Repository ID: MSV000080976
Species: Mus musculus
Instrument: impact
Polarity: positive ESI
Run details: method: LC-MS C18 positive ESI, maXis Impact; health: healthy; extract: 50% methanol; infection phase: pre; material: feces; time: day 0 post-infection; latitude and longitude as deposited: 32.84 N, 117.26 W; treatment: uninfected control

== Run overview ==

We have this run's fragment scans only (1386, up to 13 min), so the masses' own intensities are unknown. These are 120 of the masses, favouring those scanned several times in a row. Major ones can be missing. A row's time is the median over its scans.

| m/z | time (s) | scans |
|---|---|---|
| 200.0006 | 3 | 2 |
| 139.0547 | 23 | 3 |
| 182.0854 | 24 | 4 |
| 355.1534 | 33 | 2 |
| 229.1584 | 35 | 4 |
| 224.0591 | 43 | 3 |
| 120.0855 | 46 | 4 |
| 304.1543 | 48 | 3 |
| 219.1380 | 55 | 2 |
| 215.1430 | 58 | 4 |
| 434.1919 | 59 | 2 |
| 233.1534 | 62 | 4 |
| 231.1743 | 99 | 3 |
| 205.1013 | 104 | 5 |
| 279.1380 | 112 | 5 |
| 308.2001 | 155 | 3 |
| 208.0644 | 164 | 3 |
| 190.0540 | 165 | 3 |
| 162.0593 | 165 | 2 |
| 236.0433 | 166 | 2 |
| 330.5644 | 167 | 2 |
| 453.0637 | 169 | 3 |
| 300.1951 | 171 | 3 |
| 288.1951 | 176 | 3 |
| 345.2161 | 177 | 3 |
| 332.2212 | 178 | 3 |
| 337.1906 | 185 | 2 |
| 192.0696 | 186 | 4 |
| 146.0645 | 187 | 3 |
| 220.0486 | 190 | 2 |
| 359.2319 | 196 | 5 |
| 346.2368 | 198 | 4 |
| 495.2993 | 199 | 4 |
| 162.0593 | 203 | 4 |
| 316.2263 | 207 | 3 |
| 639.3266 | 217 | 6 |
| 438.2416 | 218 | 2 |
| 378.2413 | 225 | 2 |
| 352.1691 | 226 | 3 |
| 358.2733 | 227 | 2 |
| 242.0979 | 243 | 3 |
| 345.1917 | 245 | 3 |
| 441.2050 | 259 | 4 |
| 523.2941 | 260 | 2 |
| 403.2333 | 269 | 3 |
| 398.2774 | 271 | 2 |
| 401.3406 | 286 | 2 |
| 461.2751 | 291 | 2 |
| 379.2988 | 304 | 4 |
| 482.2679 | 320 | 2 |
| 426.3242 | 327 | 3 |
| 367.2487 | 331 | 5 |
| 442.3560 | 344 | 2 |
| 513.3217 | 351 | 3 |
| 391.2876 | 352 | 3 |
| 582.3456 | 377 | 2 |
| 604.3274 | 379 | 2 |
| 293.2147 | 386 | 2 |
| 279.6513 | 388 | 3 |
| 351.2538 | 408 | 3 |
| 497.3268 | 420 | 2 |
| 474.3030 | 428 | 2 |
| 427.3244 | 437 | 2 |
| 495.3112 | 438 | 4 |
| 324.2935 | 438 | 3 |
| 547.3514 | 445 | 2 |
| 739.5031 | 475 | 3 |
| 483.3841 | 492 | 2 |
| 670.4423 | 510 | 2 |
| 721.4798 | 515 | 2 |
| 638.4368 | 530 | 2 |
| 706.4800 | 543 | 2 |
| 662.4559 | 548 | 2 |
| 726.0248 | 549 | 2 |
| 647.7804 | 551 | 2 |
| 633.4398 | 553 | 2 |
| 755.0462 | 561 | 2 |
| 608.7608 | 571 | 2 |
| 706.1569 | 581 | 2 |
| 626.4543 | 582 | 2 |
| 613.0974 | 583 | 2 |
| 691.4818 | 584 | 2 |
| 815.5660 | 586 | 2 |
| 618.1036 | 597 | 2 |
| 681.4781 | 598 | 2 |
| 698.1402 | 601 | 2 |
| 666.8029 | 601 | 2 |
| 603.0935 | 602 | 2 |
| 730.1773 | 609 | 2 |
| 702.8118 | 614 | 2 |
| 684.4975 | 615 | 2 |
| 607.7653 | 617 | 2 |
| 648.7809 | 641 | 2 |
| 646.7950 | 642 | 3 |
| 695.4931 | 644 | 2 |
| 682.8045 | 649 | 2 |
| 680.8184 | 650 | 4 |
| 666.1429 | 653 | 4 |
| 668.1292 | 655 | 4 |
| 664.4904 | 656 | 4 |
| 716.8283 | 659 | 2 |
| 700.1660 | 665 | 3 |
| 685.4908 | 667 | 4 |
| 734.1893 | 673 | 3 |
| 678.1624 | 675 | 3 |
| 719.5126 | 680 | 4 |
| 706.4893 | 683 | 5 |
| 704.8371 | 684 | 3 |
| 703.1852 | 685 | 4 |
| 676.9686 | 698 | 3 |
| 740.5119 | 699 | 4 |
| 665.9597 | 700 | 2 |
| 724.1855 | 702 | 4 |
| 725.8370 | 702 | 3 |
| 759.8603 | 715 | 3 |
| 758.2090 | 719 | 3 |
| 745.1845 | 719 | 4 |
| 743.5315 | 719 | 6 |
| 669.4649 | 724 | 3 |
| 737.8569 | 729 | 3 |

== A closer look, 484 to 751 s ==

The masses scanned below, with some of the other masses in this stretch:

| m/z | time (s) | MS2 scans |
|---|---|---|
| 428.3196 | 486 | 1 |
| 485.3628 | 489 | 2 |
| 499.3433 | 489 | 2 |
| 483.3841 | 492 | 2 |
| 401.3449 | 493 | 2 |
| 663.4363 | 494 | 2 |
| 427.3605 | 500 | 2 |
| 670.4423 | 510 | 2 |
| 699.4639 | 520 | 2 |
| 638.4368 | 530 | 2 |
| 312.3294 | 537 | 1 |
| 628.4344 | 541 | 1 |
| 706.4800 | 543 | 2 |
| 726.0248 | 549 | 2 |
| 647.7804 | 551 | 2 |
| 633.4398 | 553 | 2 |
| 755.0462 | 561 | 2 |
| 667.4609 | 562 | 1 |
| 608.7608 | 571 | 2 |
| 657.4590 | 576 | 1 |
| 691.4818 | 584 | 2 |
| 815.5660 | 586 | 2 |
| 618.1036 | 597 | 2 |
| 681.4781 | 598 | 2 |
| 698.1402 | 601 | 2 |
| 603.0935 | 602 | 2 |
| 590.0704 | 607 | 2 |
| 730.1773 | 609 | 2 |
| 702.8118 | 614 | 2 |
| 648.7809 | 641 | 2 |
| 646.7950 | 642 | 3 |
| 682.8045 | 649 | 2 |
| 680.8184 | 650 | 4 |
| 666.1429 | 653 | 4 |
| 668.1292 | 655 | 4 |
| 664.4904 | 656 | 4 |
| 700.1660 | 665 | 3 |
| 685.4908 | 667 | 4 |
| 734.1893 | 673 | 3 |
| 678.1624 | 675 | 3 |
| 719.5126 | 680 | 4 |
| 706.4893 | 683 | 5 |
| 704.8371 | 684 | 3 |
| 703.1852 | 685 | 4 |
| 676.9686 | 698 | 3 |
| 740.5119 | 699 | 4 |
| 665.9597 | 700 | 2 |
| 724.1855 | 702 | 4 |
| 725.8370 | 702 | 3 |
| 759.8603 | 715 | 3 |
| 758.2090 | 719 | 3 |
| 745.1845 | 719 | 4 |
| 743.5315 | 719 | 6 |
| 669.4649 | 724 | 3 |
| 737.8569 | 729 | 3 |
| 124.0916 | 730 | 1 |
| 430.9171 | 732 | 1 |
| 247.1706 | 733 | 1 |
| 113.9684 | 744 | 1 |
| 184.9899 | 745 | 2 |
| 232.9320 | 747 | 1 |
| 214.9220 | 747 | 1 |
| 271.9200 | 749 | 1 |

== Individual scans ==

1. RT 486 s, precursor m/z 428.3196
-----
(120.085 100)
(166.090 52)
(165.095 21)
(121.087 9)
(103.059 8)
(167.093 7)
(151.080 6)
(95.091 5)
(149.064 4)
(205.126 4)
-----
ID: The ion is C27H42NO3+. This scan alone may not settle the call. Much of the strong signal is not assigned to this ion.

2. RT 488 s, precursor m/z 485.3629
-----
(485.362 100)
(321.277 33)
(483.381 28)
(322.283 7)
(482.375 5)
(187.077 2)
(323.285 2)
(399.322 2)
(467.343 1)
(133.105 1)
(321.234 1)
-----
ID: The ion is C29H50NaO4+. Another ion of the same compound would help confirm this.

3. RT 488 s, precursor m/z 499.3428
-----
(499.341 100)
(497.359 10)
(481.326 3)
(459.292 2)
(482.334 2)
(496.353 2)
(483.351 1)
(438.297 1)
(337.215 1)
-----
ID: Tentative composition C29H48NaO5+. This scan alone may not settle the call.

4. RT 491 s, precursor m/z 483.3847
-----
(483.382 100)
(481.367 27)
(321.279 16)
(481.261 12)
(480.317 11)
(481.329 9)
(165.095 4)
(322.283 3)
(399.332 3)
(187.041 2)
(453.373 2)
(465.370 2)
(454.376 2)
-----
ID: Tentative composition C30H52NaO3+. This scan alone may not settle the call.

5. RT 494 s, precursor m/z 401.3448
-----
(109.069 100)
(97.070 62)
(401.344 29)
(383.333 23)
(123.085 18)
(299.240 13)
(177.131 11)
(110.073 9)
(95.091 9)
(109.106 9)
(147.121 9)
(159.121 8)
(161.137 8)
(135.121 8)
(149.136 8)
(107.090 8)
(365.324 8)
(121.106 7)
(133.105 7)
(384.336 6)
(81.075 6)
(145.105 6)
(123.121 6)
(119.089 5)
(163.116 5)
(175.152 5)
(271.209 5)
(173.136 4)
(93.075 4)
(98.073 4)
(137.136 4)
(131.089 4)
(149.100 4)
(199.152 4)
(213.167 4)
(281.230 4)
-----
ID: Ion C27H45O2+, likely [M+H]+ of C27H44O2; structure open. Much of the strong signal is not assigned to this ion.

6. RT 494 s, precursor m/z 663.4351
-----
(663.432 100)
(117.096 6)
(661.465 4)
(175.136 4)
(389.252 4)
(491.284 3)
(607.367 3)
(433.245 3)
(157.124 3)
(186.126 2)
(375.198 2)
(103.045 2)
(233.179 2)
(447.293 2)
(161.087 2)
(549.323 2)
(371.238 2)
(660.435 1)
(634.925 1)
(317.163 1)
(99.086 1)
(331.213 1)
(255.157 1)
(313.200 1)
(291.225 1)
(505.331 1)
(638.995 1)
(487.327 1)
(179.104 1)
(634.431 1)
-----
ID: Losses from the precursor: C4H8 to 607.367. No formula scored well. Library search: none.

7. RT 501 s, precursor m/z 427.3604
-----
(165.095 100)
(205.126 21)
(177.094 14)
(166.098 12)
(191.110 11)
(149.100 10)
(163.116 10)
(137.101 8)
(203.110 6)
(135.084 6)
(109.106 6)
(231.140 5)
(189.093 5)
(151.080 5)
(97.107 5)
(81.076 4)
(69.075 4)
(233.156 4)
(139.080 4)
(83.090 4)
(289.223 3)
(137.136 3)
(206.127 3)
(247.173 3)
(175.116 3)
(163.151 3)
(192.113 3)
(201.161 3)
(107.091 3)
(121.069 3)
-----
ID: The ion is C29H47O2+. This scan alone may not settle the call. Much of the strong signal is not assigned to this ion.

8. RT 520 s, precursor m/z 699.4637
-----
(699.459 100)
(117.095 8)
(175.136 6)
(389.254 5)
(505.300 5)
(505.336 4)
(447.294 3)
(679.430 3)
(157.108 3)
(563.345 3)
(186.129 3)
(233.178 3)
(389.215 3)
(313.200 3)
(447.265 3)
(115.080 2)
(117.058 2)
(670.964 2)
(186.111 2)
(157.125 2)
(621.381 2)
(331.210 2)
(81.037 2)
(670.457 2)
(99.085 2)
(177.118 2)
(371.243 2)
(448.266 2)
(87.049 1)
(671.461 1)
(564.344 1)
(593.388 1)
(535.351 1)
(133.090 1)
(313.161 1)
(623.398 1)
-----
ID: No formula scored well. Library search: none.

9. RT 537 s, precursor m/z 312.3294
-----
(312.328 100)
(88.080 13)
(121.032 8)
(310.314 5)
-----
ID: Tentative composition C20H42NO+.

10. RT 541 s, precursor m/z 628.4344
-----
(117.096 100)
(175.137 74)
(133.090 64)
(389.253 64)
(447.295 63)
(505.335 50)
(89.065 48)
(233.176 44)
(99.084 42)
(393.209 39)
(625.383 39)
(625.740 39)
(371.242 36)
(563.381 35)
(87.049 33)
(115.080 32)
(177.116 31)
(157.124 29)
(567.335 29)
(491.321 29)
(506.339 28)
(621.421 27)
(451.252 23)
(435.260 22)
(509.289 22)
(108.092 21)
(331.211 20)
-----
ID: Likely siloxane background ion. This scan alone may not settle the call. Estimated probability 0.93.

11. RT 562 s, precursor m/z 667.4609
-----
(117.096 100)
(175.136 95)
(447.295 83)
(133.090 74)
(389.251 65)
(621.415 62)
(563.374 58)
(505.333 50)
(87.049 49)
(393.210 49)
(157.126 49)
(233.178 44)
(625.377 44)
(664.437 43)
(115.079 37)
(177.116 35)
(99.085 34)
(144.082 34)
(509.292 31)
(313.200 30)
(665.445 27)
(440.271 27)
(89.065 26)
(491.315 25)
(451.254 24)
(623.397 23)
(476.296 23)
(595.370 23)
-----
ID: Losses from the precursor: C2H6O to 621.415. No formula scored well. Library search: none.

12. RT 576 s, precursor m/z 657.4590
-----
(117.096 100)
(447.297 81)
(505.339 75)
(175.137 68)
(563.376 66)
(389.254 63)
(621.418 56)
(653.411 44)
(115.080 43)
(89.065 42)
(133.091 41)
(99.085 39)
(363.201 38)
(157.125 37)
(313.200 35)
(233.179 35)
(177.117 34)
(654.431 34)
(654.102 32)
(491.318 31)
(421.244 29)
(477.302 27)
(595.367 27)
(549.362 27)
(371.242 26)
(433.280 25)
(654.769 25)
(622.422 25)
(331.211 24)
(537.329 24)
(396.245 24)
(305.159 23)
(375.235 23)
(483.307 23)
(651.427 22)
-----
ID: Tentative composition C34H66NaO10+. The call may need more than this one scan. Much of the strong signal is not assigned to this ion.

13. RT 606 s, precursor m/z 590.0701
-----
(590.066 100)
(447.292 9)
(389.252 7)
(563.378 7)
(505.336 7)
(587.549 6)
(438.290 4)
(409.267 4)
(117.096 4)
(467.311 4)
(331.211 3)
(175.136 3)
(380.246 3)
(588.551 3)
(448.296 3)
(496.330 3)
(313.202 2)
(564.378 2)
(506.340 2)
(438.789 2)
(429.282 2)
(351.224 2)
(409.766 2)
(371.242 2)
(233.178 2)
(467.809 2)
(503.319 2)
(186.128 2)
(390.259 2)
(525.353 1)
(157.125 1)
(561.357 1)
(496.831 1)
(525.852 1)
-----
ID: Likely inorganic or metal-containing ion. This scan alone may not settle the call. Estimated probability 0.78.

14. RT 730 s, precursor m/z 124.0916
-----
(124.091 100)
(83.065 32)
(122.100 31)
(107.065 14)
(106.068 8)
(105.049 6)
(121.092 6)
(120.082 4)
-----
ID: Losses from the precursor: NH3 to 107.065. No formula scored well. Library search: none.

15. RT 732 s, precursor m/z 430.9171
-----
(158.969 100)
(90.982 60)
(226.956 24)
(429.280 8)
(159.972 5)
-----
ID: Likely salt cluster ion. Estimated probability 0.80.

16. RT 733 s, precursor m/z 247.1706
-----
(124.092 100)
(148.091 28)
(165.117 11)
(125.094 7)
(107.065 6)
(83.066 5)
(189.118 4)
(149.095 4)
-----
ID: Tentative composition C12H19N6+. This scan alone may not settle the call. Much of the strong signal is not assigned to this ion.

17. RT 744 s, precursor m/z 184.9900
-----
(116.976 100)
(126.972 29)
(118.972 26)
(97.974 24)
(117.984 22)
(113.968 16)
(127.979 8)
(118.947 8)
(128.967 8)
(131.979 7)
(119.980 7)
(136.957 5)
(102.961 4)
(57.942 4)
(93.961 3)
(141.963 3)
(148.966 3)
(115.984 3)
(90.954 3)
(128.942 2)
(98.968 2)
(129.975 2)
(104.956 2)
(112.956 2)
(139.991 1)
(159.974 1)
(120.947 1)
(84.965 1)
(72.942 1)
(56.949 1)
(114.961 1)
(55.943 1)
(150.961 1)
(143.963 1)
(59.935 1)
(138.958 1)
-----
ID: Likely inorganic or metal-containing ion. Estimated probability 0.80.

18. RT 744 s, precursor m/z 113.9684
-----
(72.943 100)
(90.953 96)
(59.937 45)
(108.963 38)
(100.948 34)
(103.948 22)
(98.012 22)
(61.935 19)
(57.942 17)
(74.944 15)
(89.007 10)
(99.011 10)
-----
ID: Likely inorganic or metal-containing ion. Estimated probability 0.80.

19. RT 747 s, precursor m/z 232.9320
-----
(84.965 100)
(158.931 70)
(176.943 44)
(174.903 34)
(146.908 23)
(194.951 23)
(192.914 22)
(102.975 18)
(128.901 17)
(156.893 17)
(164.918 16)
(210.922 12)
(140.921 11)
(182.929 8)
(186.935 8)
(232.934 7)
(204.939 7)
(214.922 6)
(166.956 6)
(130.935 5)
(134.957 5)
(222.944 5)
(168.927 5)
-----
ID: Likely inorganic or metal-containing ion. Estimated probability 0.80.

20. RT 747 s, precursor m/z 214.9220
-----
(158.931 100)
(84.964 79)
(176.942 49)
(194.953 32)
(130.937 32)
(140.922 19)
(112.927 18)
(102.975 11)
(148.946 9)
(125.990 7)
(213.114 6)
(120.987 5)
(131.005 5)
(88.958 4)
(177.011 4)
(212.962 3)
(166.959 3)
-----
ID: Likely inorganic or metal-containing ion. Estimated probability 0.80.

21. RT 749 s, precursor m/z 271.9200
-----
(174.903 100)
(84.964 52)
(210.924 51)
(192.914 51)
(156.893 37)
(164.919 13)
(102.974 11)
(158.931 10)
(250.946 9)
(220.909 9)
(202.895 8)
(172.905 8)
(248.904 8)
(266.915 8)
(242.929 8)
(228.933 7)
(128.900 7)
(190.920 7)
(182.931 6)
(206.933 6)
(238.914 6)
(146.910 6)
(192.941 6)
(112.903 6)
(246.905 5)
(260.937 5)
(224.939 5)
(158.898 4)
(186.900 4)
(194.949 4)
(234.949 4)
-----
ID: Likely inorganic or metal-containing ion. Estimated probability 0.80.

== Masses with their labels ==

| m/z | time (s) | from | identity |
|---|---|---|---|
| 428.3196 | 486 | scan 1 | probably C27H42NO3+ (the spectrum may be mixed) |
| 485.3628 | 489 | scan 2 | probably C29H50NaO4+ |
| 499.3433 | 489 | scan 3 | tentatively C29H48NaO5+ |
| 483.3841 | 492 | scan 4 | tentatively C30H52NaO3+ |
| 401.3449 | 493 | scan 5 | probably C27H44O2 [M+H]+ (the spectrum may be mixed) |
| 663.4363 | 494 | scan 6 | no label |
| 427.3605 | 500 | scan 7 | probably C29H47O2+ (the spectrum may be mixed) |
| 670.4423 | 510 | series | probably an ethoxylated polymer, one of a series 44.026 Da apart in neutral mass |
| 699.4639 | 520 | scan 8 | no label |
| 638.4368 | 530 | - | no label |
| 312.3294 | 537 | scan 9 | tentatively C20H42NO+ |
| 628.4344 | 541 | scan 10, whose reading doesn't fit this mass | no label |
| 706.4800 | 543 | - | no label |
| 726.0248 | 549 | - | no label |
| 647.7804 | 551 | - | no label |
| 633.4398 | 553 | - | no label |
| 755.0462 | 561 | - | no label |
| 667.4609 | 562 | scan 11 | no label |
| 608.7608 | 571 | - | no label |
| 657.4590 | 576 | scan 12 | tentatively C34H66NaO10+ (the spectrum may be mixed), in a PEG-type series, so probably a contaminant |
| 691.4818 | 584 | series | probably an ethoxylated polymer, one of a series 44.026 Da apart in neutral mass |
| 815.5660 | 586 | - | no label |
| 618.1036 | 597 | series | probably an ethoxylated polymer, one of a series 44.026 Da apart in neutral mass |
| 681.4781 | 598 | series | probably an ethoxylated polymer, one of a series 44.026 Da apart in neutral mass |
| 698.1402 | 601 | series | probably an ethoxylated polymer, one of a series 44.026 Da apart in neutral mass |
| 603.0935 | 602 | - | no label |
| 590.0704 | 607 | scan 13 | probably an inorganic or metal-containing ion |
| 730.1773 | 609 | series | probably an ethoxylated polymer, one of a series 44.026 Da apart in neutral mass |
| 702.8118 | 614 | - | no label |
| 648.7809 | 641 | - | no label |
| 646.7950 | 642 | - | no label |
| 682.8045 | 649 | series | probably an ethoxylated polymer, one of a series 44.026 Da apart in neutral mass |
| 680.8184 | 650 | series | probably an ethoxylated polymer, one of a series 44.026 Da apart in neutral mass |
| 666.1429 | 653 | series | probably an ethoxylated polymer, one of a series 44.026 Da apart in neutral mass |
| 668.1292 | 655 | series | probably an ethoxylated polymer, one of a series 44.026 Da apart in neutral mass |
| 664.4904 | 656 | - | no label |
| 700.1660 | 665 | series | probably an ethoxylated polymer, one of a series 44.026 Da apart in neutral mass |
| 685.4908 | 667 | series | probably an ethoxylated polymer, one of a series 44.026 Da apart in neutral mass |
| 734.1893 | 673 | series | probably an ethoxylated polymer, one of a series 44.026 Da apart in neutral mass |
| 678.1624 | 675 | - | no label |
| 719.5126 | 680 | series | probably an ethoxylated polymer, one of a series 44.026 Da apart in neutral mass |
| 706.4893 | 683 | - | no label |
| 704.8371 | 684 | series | probably an ethoxylated polymer, one of a series 44.026 Da apart in neutral mass |
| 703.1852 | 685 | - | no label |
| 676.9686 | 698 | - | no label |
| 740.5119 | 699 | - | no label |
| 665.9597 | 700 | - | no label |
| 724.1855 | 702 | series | probably an ethoxylated polymer, one of a series 44.026 Da apart in neutral mass |
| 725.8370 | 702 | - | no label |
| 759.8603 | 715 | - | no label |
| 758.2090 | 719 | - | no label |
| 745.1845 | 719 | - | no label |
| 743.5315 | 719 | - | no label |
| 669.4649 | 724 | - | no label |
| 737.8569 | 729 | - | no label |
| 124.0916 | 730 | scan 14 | no label |
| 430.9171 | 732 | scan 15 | probably a salt cluster ion |
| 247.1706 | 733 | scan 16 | tentatively C12H19N6+ (the spectrum may be mixed) |
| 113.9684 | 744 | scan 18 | probably an inorganic or metal-containing ion |
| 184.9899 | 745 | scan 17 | probably an inorganic or metal-containing ion |
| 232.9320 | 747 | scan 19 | probably an inorganic or metal-containing ion |
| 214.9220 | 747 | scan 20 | probably an inorganic or metal-containing ion |
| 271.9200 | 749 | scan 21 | probably an inorganic or metal-containing ion |